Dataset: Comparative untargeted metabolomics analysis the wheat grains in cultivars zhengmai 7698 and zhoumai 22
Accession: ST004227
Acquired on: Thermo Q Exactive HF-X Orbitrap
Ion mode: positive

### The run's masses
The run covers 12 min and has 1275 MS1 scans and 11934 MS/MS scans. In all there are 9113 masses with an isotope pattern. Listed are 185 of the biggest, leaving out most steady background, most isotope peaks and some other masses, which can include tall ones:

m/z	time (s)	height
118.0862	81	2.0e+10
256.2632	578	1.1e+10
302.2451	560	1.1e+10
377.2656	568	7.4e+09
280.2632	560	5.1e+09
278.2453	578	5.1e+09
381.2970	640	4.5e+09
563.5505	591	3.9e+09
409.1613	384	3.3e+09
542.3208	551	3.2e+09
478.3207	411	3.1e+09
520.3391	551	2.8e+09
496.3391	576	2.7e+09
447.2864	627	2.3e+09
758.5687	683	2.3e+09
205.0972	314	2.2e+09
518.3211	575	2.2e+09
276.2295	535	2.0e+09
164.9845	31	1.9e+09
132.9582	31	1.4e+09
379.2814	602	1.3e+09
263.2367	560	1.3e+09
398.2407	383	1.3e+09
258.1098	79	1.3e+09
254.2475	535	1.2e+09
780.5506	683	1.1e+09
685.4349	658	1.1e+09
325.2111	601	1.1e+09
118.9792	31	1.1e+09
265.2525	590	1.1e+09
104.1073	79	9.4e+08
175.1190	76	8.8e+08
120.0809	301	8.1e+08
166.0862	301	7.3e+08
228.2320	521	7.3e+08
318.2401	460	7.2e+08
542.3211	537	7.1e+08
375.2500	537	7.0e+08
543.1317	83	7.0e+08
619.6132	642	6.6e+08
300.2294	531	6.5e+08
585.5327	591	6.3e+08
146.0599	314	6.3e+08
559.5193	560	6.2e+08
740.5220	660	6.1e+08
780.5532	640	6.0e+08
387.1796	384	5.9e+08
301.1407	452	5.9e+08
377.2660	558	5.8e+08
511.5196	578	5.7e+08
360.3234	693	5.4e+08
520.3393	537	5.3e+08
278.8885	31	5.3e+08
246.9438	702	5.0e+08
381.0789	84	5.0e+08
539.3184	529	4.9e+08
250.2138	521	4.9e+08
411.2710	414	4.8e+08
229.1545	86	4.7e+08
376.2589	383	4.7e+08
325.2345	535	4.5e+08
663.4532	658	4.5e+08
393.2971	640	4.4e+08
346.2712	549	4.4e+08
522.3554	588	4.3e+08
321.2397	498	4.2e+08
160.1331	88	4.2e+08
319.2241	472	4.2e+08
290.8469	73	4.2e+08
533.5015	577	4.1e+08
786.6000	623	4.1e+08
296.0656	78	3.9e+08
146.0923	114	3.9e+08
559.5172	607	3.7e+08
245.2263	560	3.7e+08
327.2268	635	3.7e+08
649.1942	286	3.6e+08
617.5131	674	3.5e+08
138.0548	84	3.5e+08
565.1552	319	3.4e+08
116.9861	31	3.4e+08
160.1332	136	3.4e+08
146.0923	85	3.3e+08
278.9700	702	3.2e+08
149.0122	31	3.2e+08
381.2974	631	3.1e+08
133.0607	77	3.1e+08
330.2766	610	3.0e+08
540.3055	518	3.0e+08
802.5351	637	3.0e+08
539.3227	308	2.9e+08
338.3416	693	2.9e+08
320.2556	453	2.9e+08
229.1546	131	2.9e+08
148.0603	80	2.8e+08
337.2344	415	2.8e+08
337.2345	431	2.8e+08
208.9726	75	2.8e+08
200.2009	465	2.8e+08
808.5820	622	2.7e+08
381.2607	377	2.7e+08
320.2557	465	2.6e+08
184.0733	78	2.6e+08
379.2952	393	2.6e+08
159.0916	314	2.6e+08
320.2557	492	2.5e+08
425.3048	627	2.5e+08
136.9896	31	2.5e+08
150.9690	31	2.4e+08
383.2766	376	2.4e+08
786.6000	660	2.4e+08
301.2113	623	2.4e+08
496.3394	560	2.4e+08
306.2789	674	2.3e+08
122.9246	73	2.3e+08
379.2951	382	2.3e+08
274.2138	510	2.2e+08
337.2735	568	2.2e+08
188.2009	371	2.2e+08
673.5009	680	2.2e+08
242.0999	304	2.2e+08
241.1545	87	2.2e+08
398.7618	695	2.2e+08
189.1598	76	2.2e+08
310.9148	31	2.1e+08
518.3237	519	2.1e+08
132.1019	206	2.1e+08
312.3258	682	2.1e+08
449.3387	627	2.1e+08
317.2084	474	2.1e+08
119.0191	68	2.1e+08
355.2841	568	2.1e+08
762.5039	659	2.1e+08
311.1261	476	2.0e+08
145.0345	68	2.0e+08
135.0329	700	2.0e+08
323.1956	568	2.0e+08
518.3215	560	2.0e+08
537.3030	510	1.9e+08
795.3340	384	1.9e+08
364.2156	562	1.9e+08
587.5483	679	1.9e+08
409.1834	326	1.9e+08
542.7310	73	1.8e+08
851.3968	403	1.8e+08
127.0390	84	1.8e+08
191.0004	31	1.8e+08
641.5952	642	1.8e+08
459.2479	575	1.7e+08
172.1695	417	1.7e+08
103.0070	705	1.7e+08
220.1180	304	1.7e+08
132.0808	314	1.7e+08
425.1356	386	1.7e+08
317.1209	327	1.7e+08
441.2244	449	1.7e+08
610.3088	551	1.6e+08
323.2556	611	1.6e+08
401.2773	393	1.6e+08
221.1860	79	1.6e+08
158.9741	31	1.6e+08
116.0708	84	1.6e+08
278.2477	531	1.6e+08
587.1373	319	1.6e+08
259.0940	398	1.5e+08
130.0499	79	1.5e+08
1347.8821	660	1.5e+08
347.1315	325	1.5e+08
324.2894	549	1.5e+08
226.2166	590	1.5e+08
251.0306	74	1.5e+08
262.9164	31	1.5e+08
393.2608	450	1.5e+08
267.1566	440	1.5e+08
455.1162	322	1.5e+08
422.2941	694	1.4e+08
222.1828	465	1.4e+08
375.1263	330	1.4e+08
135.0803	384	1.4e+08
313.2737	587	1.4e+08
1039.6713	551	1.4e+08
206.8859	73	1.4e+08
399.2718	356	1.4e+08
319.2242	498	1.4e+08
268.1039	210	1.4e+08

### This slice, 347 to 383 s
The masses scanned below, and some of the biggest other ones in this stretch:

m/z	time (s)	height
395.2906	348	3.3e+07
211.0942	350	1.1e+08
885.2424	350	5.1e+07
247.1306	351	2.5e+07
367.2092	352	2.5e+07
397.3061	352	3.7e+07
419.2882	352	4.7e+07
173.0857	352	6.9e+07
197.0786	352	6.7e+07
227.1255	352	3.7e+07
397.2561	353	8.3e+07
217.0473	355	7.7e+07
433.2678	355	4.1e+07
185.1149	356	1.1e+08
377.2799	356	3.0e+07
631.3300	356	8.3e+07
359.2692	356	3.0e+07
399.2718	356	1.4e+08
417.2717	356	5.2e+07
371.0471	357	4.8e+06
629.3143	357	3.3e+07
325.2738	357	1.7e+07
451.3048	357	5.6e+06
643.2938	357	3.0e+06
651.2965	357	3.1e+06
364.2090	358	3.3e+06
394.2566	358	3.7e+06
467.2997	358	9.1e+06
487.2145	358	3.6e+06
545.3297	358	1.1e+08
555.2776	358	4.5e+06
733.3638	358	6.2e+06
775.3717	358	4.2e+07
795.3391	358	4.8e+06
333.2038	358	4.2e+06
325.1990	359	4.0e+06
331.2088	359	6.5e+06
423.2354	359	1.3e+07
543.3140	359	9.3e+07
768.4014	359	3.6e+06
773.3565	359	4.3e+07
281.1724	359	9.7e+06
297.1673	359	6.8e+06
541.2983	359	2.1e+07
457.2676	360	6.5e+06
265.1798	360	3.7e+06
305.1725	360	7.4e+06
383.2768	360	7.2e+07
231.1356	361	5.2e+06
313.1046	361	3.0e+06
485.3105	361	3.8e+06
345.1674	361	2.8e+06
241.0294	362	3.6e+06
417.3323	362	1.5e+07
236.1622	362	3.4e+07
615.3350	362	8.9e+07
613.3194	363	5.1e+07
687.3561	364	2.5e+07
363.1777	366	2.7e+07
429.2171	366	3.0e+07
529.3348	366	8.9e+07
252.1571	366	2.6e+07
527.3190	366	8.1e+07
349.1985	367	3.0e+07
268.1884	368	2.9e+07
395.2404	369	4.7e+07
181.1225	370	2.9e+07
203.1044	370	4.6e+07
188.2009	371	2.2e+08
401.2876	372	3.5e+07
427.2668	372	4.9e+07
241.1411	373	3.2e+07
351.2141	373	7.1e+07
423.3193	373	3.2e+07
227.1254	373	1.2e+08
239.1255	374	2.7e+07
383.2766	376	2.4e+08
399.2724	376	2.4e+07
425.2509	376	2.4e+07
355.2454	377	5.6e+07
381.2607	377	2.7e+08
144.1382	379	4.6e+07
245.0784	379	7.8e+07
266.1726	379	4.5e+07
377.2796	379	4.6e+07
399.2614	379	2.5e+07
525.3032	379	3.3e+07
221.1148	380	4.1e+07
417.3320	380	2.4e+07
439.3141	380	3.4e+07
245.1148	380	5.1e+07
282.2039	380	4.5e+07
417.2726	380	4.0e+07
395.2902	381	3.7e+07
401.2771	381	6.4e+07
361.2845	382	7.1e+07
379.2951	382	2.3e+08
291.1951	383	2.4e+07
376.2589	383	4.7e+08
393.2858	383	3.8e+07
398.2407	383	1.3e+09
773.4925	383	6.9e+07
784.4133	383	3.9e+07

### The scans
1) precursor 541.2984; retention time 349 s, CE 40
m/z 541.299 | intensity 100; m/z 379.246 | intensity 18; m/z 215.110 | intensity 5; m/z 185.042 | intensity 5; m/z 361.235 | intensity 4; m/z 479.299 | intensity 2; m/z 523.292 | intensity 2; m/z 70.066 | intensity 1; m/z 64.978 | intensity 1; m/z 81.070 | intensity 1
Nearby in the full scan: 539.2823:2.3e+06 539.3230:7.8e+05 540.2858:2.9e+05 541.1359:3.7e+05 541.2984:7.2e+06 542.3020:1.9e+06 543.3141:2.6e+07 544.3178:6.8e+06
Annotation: C26H46NaO10+; most likely C26H46O10 as [M+Na]+. No structure assigned. Confidence 0.92.
Assigned peaks:
- m/z 81.070 C6H9+
- m/z 185.042 C6H10NaO5+
- m/z 361.235 C20H34NaO4+ loss of C6H12O6
- m/z 379.246 C20H36NaO5+ loss of C6H10O5
- m/z 479.299 C25H44NaO7+ loss of CH2O3
- m/z 541.299 precursor

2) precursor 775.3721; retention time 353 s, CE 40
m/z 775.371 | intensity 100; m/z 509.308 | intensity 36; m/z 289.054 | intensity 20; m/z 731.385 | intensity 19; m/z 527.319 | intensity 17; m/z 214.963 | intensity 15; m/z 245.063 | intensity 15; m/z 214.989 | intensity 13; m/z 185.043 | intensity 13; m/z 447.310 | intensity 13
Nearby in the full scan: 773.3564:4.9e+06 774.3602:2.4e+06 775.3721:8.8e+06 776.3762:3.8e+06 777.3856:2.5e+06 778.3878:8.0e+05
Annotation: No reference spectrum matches. Formula: undetermined. Losses from the precursor: CO2 to 731.385.

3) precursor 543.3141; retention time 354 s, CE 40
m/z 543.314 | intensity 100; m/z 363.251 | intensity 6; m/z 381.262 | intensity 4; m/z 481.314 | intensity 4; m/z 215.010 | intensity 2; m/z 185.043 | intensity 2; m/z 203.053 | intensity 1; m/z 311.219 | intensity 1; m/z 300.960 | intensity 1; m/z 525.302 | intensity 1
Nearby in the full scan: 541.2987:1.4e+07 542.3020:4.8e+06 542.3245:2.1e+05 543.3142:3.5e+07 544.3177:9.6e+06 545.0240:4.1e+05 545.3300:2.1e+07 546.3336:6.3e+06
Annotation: C26H48NaO10+; most likely C26H48O10 as [M+Na]+. No structure assigned. Confidence 0.94.
Assigned peaks:
- m/z 185.043 C6H10NaO5+
- m/z 203.053 C6H12NaO6+
- m/z 363.251 C20H36NaO4+ loss of C6H12O6
- m/z 381.262 C20H38NaO5+ loss of C6H10O5
- m/z 481.314 C25H46NaO7+ loss of CH2O3
- m/z 543.314 precursor

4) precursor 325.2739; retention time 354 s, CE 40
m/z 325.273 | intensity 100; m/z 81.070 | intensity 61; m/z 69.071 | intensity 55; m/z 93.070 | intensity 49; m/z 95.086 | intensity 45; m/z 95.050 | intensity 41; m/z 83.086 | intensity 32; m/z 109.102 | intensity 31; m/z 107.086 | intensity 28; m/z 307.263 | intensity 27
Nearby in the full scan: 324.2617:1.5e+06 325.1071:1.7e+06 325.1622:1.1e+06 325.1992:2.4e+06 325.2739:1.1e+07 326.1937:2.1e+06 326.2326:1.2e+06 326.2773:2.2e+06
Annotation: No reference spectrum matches. Formula: undetermined. Low-mass fragments fit 109.102 C8H13+, 107.086 C8H11+, 95.086 C7H11+, 95.050 C6H7O+, 93.070 C7H9+, 83.086 C6H11+, 81.070 C6H9+, 69.071 C5H9+.

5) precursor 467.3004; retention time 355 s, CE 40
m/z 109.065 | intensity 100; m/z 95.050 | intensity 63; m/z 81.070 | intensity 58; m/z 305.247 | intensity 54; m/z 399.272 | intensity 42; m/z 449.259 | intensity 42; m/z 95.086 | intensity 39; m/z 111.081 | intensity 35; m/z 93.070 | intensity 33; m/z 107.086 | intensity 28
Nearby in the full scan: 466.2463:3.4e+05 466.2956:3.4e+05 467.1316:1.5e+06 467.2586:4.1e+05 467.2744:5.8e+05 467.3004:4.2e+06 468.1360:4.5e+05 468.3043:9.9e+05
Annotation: Composition C26H43O7+; not identified further. This ion alone may not settle the call. Confidence 0.94.
Assigned peaks:
- m/z 81.070 C6H9+
- m/z 93.070 C7H9+
- m/z 95.050 C6H7O+
- m/z 95.086 C7H11+
- m/z 107.086 C8H11+
- m/z 109.065 C7H9O+
- m/z 111.081 C7H11O+
- m/z 305.247 C20H33O2+ loss of C6H10O5

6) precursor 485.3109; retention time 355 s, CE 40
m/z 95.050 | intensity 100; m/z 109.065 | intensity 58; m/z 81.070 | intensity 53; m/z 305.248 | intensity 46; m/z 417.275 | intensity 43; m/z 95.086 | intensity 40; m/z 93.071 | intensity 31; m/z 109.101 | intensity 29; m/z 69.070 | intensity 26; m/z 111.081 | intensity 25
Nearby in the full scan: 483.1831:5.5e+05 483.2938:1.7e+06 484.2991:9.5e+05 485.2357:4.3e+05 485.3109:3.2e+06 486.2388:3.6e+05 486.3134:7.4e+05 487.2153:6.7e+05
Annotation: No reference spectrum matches. Candidate ion formulas, none certain: C27H41N4O4+ 0.15. Losses from the precursor: C6H12O6 to 305.248. Low-mass fragments fit 111.081 C7H11O+, 109.101 C8H13+, 109.065 C7H9O+, 95.086 C7H11+, 95.050 C6H7O+, 93.071 C7H9+, 81.070 C6H9+, 69.070 C5H9+.

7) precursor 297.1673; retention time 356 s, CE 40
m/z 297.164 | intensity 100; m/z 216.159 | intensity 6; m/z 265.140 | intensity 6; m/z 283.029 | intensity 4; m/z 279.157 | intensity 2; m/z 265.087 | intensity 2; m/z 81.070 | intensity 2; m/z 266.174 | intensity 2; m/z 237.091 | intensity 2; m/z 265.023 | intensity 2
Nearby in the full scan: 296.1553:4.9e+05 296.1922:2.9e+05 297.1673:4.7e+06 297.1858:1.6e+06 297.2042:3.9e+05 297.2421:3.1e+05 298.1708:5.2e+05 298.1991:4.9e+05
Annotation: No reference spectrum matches. Formula: undetermined. Losses from the precursor: H2O to 279.157. Low-mass fragments fit 81.070 C6H9+.

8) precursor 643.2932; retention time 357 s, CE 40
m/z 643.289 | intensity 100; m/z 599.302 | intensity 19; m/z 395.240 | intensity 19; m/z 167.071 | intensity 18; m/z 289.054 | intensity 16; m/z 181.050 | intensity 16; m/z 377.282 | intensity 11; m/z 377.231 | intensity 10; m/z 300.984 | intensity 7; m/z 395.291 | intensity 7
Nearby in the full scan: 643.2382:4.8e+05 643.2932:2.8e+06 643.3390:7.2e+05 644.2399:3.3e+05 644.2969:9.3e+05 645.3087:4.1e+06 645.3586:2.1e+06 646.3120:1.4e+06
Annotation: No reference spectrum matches. Candidate ion formulas, none certain: C34H42F3N4O3S+ 0.15; C26H47N2O16+ 0.08.

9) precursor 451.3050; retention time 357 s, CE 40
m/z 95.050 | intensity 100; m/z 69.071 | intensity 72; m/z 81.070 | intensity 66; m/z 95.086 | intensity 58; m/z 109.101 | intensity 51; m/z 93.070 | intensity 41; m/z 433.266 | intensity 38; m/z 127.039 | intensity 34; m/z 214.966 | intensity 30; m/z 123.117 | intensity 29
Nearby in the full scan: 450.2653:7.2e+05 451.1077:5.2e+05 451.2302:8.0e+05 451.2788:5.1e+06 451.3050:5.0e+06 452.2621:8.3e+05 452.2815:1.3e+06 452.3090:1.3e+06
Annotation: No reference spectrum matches. Candidate ion formulas, none certain: C26H43O6+ 0.79. Under C26H43O6+: peaks explained: 127.039 C6H7O3+, 123.117 C9H15+, 109.101 C8H13+, 95.086 C7H11+, 95.050 C6H7O+, 93.070 C7H9+, 81.070 C6H9+, 69.071 C5H9+. The spectrum may be mixed.

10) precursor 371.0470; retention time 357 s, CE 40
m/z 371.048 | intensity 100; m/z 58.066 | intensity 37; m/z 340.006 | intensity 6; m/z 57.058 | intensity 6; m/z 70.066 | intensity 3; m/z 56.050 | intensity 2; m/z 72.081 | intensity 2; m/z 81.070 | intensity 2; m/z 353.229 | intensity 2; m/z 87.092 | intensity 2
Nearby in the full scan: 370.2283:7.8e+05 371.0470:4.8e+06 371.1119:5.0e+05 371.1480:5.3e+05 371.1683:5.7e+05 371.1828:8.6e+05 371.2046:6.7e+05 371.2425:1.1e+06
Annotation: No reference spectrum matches. Candidate ion formulas, none certain: C12H11N4O10+ 0.58. Top candidate: [M+H]+ of C12H10N4O10. Under C12H11N4O10+: fragments: 340.006 C11H6N3O10+, 56.050 C3H6N+. Losses from the precursor: CH5N to 340.006.

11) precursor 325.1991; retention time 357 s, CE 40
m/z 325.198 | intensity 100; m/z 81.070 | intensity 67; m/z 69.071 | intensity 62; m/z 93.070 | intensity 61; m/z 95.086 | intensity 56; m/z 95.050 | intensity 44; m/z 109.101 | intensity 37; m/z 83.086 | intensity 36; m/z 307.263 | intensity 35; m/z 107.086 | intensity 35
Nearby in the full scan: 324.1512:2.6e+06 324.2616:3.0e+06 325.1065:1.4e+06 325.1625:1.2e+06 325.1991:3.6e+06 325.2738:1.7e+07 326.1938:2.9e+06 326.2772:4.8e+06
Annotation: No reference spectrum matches. Formula: undetermined. Low-mass fragments fit 109.101 C8H13+, 107.086 C8H11+, 95.086 C7H11+, 95.050 C6H7O+, 93.070 C7H9+, 83.086 C6H11+, 81.070 C6H9+, 69.071 C5H9+. The spectrum may be mixed.

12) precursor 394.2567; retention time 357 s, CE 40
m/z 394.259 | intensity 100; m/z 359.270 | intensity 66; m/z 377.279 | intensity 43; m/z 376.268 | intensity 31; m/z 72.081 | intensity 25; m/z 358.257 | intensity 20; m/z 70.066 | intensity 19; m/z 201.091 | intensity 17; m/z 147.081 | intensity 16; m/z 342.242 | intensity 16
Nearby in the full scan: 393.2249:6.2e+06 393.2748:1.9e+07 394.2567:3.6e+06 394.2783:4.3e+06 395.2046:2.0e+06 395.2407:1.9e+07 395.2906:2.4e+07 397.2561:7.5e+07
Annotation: Composition C20H37NNaO5+; not identified further. This ion alone may not settle the call. The spectrum may be mixed.

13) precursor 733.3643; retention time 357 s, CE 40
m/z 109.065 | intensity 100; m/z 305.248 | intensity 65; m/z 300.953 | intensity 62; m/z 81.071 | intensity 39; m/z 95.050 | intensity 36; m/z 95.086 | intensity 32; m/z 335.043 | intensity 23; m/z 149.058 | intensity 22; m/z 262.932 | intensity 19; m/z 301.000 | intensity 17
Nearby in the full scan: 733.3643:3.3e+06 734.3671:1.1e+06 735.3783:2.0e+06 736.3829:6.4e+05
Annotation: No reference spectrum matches. Formula: undetermined. Low-mass fragments fit 109.065 C7H9O+, 95.086 C7H11+, 95.050 C6H7O+, 81.071 C6H9+.

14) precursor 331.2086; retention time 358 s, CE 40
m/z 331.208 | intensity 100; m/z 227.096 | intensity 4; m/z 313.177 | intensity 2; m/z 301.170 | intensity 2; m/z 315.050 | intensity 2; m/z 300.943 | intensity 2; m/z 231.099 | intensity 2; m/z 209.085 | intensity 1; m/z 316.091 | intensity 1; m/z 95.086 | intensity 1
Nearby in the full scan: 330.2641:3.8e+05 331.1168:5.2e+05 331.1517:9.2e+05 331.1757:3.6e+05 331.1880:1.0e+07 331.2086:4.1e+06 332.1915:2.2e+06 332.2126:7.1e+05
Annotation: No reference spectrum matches. Formula: undetermined. Low-mass fragments fit 95.086 C7H11+. The spectrum may be mixed.

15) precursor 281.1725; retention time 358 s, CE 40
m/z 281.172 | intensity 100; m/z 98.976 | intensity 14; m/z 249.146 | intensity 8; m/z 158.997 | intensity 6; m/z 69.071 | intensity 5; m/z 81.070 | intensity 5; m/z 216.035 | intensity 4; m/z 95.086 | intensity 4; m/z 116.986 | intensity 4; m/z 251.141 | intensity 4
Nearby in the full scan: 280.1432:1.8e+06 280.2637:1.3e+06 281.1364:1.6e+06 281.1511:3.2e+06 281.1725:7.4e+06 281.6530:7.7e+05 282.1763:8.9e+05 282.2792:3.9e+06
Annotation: Composition C14H26NaO4+; not identified further. This scan alone may not settle the call.

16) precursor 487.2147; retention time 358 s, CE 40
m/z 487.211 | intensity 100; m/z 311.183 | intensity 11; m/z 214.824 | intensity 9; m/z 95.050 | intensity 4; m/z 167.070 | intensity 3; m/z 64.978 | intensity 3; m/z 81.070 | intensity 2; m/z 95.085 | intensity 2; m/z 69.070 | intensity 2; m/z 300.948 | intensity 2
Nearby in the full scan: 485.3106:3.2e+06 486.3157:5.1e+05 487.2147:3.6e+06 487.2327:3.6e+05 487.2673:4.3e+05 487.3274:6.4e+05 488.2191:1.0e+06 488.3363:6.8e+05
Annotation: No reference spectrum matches. Formula: undetermined. Losses from the precursor: C6H8O6 to 311.183. Low-mass fragments fit 95.085 C7H11+, 95.050 C6H7O+, 81.070 C6H9+, 69.070 C5H9+.

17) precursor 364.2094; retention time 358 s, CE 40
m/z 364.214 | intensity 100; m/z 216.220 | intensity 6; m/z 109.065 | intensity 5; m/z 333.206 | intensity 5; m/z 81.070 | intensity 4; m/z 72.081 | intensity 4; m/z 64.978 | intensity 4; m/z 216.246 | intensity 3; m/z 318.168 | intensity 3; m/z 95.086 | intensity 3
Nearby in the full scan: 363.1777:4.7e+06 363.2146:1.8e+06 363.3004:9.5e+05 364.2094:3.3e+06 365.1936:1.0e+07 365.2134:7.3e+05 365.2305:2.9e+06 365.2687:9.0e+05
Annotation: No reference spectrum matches. Formula: undetermined. Losses from the precursor: C2H6O to 318.168. Low-mass fragments fit 109.065 C7H9O+, 95.086 C7H11+, 81.070 C6H9+, 72.081 C4H10N+.

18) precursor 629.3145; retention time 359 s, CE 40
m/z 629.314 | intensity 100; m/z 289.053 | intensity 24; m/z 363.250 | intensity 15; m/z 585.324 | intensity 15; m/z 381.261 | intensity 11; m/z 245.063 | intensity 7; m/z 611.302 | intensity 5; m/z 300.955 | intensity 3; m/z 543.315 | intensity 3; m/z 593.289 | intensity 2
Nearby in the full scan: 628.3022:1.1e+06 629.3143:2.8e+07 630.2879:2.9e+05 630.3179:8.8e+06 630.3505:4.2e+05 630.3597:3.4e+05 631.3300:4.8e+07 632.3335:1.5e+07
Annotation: C29H50NaO13+; most likely C29H50O13 as [M+Na]+. No structure assigned. Confidence 0.73.
Assigned peaks:
- m/z 289.053 C9H14NaO9+
- m/z 363.250 C20H36NaO4+
- m/z 381.261 C20H38NaO5+
- m/z 543.315 C26H48NaO10+ loss of C3H2O3
- m/z 585.324 C28H50NaO11+ loss of CO2
- m/z 629.314 precursor

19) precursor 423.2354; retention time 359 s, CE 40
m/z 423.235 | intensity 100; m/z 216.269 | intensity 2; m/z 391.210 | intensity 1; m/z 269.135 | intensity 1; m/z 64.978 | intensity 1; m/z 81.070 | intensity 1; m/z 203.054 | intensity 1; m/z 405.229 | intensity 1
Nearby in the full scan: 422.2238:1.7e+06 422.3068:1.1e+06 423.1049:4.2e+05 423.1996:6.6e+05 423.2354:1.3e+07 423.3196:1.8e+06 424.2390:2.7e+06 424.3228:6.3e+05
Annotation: Tentative composition C21H36NaO7+. This ion alone may not settle the call.

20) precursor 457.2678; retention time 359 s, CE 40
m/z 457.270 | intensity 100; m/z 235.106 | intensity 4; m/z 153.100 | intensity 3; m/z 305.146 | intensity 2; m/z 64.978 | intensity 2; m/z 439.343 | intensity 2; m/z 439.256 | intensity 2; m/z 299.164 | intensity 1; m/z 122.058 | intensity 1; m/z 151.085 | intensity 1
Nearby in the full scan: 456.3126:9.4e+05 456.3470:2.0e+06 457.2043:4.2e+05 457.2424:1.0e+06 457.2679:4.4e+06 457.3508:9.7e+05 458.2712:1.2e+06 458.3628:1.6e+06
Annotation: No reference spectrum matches. Formula: undetermined.

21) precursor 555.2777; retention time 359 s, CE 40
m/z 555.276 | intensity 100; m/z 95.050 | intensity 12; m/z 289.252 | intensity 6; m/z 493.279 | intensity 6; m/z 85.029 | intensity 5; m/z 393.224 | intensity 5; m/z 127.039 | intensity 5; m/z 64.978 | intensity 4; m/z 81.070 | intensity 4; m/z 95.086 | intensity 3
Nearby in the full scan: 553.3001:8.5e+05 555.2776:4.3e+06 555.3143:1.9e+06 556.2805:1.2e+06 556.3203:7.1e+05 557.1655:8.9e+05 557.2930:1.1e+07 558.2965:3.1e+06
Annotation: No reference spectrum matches. Formula: undetermined. Low-mass fragments fit 95.086 C7H11+, 95.050 C6H7O+, 85.029 C4H5O2+, 81.070 C6H9+.

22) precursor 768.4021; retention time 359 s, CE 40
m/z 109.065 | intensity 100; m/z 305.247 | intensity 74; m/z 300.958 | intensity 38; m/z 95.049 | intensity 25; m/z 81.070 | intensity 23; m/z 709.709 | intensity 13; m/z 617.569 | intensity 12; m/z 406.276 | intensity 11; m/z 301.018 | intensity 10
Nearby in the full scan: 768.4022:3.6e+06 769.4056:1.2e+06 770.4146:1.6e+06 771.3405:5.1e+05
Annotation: C35H62NO17+; most likely C35H58O17 as [M+NH4]+. No structure assigned. This ion alone may not settle the call. Confidence 0.78.
Assigned peaks:
- m/z 81.070 C6H9+
- m/z 95.049 C6H7O+
- m/z 109.065 C7H9O+
- m/z 305.247 C20H33O2+
- m/z 406.276 C27H36NO2+

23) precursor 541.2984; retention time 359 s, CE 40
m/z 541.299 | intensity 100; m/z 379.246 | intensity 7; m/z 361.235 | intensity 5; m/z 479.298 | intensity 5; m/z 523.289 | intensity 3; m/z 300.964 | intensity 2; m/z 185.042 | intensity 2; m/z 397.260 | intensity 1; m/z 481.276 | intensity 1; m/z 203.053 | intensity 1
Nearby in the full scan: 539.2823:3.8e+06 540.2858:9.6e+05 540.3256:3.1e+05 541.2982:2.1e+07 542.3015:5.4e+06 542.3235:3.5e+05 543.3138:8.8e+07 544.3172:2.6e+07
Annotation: C26H46NaO10+; most likely C26H46O10 as [M+Na]+. No structure assigned. Confidence 0.98.
Assigned peaks:
- m/z 185.042 C6H10NaO5+
- m/z 203.053 C6H12NaO6+
- m/z 361.235 C20H34NaO4+ loss of C6H12O6
- m/z 379.246 C20H36NaO5+ loss of C6H10O5
- m/z 397.260 C22H37O6+ loss of C4H9NaO4
- m/z 479.298 C25H44NaO7+ loss of CH2O3
- m/z 523.289 C26H44NaO9+ loss of H2O
- m/z 541.299 precursor

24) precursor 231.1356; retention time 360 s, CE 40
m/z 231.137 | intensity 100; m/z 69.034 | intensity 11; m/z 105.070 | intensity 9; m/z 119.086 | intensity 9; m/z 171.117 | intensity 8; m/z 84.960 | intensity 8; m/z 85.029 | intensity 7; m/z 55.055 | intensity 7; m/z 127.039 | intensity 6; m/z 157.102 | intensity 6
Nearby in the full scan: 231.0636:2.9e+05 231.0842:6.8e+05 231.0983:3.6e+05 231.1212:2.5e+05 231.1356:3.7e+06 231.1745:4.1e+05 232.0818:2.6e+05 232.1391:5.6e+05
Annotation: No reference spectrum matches. Candidate ion formulas, none certain: C13H20NaO2+ 0.24. Low-mass fragments fit 157.102 C12H13+, 127.039 C6H7O3+, 119.086 C9H11+, 105.070 C8H9+, 85.029 C4H5O2+, 69.034 C4H5O+, 55.055 C4H7+.

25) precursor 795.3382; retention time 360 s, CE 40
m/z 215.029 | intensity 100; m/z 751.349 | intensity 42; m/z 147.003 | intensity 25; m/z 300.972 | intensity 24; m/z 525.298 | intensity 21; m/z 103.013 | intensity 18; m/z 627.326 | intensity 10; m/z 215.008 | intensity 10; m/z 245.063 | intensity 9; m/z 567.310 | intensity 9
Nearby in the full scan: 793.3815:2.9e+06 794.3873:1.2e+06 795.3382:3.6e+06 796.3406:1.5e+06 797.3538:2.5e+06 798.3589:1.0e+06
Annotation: Comes out with scan 22, and together they fit one molecule, C35H58O17, as [M+NH4]+ there and [M+2Na-H]+ here. From this scan alone: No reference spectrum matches. Formula: undetermined. Losses from the precursor: CO2 to 751.349.

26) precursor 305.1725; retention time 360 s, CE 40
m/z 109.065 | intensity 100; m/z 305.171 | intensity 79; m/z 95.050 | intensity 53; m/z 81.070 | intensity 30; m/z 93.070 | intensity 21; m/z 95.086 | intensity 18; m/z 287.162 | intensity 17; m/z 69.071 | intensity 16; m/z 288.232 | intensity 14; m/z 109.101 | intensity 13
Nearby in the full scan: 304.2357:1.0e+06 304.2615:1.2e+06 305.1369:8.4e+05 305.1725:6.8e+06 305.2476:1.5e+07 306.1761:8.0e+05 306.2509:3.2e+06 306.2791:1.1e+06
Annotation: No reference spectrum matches. Candidate ion formulas, none certain: C16H26NaO4+ 0.30. Low-mass fragments fit 109.101 C8H13+, 109.065 C7H9O+, 95.086 C7H11+, 95.050 C6H7O+, 93.070 C7H9+, 81.070 C6H9+, 69.071 C5H9+. The spectrum may be mixed.

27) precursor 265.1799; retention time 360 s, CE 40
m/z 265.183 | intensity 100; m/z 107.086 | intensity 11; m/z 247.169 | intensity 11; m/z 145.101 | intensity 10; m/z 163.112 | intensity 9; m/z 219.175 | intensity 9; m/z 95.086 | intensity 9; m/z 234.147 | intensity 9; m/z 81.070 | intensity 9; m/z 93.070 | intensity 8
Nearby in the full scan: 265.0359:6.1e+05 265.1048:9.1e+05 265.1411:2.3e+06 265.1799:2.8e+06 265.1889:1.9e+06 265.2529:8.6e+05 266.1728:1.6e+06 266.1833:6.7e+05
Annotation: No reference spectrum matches. Formula: undetermined. Losses from the precursor: CH2O2 to 219.175. Low-mass fragments fit 163.112 C11H15O+, 145.101 C11H13+, 107.086 C8H11+, 95.086 C7H11+, 93.070 C7H9+, 81.070 C6H9+. The spectrum may be mixed.

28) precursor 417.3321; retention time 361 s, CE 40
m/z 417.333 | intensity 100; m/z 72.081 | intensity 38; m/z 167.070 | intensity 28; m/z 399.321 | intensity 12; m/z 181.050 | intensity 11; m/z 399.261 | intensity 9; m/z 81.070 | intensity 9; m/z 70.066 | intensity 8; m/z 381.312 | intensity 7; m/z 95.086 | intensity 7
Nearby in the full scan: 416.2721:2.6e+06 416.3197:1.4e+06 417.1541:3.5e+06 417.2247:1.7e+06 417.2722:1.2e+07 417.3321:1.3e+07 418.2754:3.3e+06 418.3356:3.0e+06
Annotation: Tentative composition C22H45N2O5+. This ion alone may not settle the call. Confidence 0.68. The spectrum may be mixed.
Assigned peaks:
- m/z 70.066 C4H8N+
- m/z 72.081 C4H10N+
- m/z 81.070 C6H9+
- m/z 95.086 C7H11+
- m/z 167.070 C9H11O3+
- m/z 181.050 C9H9O4+
- m/z 381.312 C22H41N2O3+ loss of 2 H2O
- m/z 417.333 precursor

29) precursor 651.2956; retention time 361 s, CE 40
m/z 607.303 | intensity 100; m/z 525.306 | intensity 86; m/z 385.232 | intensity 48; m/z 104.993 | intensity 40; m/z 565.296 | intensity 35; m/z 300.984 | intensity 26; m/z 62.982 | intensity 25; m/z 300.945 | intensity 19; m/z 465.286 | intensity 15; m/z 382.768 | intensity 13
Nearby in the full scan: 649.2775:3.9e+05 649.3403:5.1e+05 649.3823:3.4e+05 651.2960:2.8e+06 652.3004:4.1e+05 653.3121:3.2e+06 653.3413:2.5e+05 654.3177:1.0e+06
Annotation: Appears at about the same time as scan 18, and the two masses fit one molecule, C29H50O13, as [M+Na]+ there and [M+2Na-H]+ here. Going by this scan only: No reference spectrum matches. Formula: undetermined. Losses from the precursor: C3H2O3 to 565.296.

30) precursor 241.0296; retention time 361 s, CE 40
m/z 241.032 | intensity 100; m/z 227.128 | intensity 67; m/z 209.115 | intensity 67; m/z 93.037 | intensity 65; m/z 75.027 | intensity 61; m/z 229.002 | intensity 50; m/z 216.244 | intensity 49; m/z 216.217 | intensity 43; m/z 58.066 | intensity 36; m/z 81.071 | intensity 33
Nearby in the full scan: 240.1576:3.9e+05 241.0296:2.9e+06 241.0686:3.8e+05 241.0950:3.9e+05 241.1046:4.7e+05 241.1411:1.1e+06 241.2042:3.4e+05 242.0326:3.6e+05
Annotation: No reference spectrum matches. Formula: undetermined.

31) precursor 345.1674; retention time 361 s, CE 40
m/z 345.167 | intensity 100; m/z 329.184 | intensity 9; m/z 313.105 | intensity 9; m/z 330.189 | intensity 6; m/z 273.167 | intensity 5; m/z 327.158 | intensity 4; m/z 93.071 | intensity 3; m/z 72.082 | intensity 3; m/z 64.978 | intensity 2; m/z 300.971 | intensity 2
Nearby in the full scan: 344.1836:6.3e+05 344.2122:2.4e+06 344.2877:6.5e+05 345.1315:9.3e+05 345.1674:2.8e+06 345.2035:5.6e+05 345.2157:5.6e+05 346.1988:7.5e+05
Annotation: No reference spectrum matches. Formula: undetermined. Losses from the precursor: H2O to 327.158. Low-mass fragments fit 93.071 C7H9+, 72.082 C4H10N+.

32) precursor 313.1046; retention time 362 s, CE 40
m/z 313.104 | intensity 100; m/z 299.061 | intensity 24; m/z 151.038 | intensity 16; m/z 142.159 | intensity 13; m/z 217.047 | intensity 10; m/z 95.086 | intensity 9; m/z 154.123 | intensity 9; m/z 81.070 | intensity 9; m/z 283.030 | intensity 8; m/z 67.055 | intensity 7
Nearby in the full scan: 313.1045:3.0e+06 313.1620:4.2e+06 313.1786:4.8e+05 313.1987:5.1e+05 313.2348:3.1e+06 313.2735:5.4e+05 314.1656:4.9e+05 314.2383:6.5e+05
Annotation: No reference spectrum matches. Formula: undetermined. Low-mass fragments fit 95.086 C7H11+, 81.070 C6H9+, 67.055 C5H7+. The spectrum may be mixed.

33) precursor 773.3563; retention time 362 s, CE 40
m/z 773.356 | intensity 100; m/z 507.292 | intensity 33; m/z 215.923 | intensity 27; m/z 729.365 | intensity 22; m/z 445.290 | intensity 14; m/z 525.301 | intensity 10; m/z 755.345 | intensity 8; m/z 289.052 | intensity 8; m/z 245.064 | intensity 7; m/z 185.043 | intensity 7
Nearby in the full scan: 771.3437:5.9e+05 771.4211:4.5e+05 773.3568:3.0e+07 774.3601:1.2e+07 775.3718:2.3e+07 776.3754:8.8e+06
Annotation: Elutes with scan 22, and the two masses fit one molecule, C35H58O17, as [M+NH4]+ there and [M+Na]+ here. The ion is then C35H58NaO17+.

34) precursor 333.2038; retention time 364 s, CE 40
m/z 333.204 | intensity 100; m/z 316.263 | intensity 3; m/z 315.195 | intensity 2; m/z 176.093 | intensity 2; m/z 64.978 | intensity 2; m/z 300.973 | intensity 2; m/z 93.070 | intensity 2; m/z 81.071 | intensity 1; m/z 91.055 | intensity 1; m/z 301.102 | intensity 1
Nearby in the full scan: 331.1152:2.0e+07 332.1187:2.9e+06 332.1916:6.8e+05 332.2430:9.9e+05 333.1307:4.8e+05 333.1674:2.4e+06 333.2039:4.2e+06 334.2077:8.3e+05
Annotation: Tentative composition C18H30NaO4+. This scan alone may not settle the call. Confidence 0.73.
Assigned peaks:
- m/z 81.071 C6H9+
- m/z 91.055 C7H7+
- m/z 93.070 C7H9+
- m/z 315.195 C18H28NaO3+ loss of H2O
- m/z 333.204 precursor

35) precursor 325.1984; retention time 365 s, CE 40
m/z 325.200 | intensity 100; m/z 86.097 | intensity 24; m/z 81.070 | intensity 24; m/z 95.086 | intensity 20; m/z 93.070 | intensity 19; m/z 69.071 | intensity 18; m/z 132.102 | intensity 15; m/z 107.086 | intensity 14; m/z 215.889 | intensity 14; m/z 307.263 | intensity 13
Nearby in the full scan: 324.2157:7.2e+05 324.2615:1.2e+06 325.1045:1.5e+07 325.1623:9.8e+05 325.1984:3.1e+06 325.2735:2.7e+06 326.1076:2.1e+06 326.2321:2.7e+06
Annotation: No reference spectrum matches. Formula: undetermined. Low-mass fragments fit 107.086 C8H11+, 95.086 C7H11+, 93.070 C7H9+, 86.097 C5H12N+, 81.070 C6H9+, 69.071 C5H9+. Often a marker: 86.097 (leucine or isoleucine immonium); isomers are possible. The spectrum may be mixed.

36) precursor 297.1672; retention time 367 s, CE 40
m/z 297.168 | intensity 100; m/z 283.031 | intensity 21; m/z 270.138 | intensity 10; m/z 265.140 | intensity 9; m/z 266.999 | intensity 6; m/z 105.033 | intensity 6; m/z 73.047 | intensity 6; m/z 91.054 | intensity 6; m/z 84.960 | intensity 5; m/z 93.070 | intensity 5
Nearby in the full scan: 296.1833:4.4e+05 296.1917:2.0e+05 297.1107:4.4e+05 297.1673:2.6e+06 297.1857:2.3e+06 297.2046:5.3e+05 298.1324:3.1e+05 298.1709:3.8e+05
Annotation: Tentative composition C14H26NaO5+. The call may need more than this one scan. The spectrum may be mixed.

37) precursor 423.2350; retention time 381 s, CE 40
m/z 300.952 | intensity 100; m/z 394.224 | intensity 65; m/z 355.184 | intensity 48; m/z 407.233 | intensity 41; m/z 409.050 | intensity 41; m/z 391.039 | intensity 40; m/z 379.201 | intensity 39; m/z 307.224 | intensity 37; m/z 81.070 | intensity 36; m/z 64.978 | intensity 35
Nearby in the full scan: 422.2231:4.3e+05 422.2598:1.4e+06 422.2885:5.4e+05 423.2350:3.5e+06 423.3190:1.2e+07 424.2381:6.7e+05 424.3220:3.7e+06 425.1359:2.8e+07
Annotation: Tentative composition C21H36NaO7+. This ion alone may not settle the call. The spectrum may be mixed.

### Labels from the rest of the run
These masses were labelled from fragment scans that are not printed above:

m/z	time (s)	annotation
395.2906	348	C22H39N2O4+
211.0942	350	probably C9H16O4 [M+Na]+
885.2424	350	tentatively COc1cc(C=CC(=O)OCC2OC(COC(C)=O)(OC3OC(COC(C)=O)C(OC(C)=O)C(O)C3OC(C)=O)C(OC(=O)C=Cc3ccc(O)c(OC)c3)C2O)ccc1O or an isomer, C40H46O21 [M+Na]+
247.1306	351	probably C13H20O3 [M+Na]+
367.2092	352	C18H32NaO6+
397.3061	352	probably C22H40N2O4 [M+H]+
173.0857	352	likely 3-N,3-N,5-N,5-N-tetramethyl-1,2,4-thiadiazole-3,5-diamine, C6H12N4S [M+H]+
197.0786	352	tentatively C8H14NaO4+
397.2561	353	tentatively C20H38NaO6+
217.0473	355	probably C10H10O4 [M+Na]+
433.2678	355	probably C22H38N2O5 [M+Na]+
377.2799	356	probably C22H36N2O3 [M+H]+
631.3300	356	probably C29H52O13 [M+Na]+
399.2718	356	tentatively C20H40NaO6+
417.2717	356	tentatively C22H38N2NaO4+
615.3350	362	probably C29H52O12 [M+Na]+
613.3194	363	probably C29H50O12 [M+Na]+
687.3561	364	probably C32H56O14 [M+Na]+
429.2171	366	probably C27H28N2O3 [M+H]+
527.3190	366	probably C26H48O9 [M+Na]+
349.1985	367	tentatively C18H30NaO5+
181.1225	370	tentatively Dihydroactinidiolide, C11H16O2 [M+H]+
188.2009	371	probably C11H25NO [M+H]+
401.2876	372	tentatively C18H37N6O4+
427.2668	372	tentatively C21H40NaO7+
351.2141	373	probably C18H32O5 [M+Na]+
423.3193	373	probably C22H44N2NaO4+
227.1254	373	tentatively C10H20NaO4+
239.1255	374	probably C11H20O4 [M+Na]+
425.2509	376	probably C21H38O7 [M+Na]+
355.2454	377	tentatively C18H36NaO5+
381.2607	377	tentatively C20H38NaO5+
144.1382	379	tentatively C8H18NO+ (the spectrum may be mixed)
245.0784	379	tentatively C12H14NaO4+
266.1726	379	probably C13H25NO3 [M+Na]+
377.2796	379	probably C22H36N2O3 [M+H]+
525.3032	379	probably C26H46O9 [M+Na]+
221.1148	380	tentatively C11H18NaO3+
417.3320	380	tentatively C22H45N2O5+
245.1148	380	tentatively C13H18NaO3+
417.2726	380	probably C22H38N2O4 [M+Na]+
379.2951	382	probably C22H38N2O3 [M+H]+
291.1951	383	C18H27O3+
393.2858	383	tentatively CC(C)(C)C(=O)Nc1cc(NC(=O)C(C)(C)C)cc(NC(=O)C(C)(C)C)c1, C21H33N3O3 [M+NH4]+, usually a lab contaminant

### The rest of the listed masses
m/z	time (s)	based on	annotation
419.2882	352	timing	probably [M+Na]+ of the molecule that gives 397.3061 (C22H40N2O4)
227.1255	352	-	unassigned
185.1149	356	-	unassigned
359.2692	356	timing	probably [M+H-H2O]+ of the molecule that gives 377.2799 (C22H36N2O3)
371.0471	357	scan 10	unassigned
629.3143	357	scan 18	probably C29H50O13 [M+Na]+
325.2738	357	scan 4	unassigned
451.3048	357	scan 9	unassigned
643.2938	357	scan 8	unassigned
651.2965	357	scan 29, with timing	probably [M+2Na-H]+ of the molecule that gives 629.3143 (C29H50O13)
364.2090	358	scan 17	unassigned
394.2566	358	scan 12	probably C20H37NNaO5+ (the spectrum may be mixed)
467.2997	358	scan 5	probably C26H43O7+
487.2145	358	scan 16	unassigned
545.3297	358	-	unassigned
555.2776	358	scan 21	unassigned
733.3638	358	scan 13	unassigned
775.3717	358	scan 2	unassigned
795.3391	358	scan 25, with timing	probably [M+2Na-H]+ of the molecule that gives 768.4014 (C35H58O17)
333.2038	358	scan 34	tentatively C18H30NaO4+
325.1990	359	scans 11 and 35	unassigned
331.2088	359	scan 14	unassigned
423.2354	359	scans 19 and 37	tentatively C21H36NaO7+
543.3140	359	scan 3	probably C26H48O10 [M+Na]+
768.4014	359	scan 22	probably C35H58O17 [M+NH4]+
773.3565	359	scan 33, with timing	probably [M+Na]+ of the molecule that gives 768.4014 (C35H58O17)
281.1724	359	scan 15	probably C14H26NaO4+
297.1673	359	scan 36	tentatively C14H26NaO5+ (the spectrum may be mixed)
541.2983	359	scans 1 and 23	probably C26H46O10 [M+Na]+
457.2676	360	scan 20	unassigned
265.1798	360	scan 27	unassigned
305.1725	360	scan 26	unassigned
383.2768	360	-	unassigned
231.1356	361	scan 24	unassigned
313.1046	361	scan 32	unassigned
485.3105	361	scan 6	unassigned
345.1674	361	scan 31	unassigned
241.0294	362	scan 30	unassigned
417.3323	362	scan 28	tentatively C22H45N2O5+ (the spectrum may be mixed)
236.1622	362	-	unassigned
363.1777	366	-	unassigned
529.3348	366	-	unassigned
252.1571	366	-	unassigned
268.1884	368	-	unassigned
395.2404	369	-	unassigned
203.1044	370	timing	probably [M+Na]+ of the molecule that gives 181.1225 (tentatively Dihydroactinidiolide)
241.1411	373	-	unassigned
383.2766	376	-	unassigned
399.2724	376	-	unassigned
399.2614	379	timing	probably [M+Na]+ of the molecule that gives 377.2796 (C22H36N2O3)
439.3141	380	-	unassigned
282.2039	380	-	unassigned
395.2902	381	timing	probably [M+H]+ of the molecule that gives 417.2726 (C22H38N2O4)
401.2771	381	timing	probably [M+Na]+ of the molecule that gives 379.2951 (C22H38N2O3)
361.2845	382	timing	probably [M+H-H2O]+ of the molecule that gives 379.2951 (C22H38N2O3)
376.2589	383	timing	probably [M+H]+ of the molecule that gives 393.2858 (C21H33N3O3), usually a lab contaminant
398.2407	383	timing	probably [M+Na]+ of the molecule that gives 393.2858 (C21H33N3O3), usually a lab contaminant
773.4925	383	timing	probably [2M+Na]+ of the molecule that gives 393.2858 (C21H33N3O3), usually a lab contaminant
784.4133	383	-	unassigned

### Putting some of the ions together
- At 352 s, 2 masses probably come from one molecule, C22H40N2O4: 397.3061 [M+H]+ and 419.2882 [M+Na]+.
- At 356 s, 2 masses probably come from one molecule, C22H36N2O3: 377.2799 [M+H]+ and 359.2692 [M+H-H2O]+.
- At 357 s, 2 masses probably come from one molecule, C29H50O13: 629.3143 [M+Na]+ and 651.2965 [M+2Na-H]+.
- At 359 s, 3 masses probably come from one molecule, C35H58O17: 768.4014 [M+NH4]+, 773.3565 [M+Na]+ and 795.3391 [M+2Na-H]+.
- At 370 s, 2 masses probably come from one molecule, tentatively Dihydroactinidiolide (C11H16O2): 181.1225 [M+H]+ and 203.1044 [M+Na]+.
- At 379 s, 2 masses probably come from one molecule, C22H36N2O3: 377.2796 [M+H]+ and 399.2614 [M+Na]+.
- At 380 s, 2 masses probably come from one molecule, C22H38N2O4: 417.2726 [M+Na]+ and 395.2902 [M+H]+.
- At 382 s, 3 masses probably come from one molecule, C22H38N2O3: 379.2951 [M+H]+, 401.2771 [M+Na]+ and 361.2845 [M+H-H2O]+.
- At 383 s, 4 masses probably come from one molecule, tentatively CC(C)(C)C(=O)Nc1cc(NC(=O)C(C)(C)C)cc(NC(=O)C(C)(C)C)c1 (C21H33N3O3), usually a lab contaminant: 393.2858 [M+NH4]+, 376.2589 [M+H]+, 398.2407 [M+Na]+ and 773.4925 [2M+Na]+.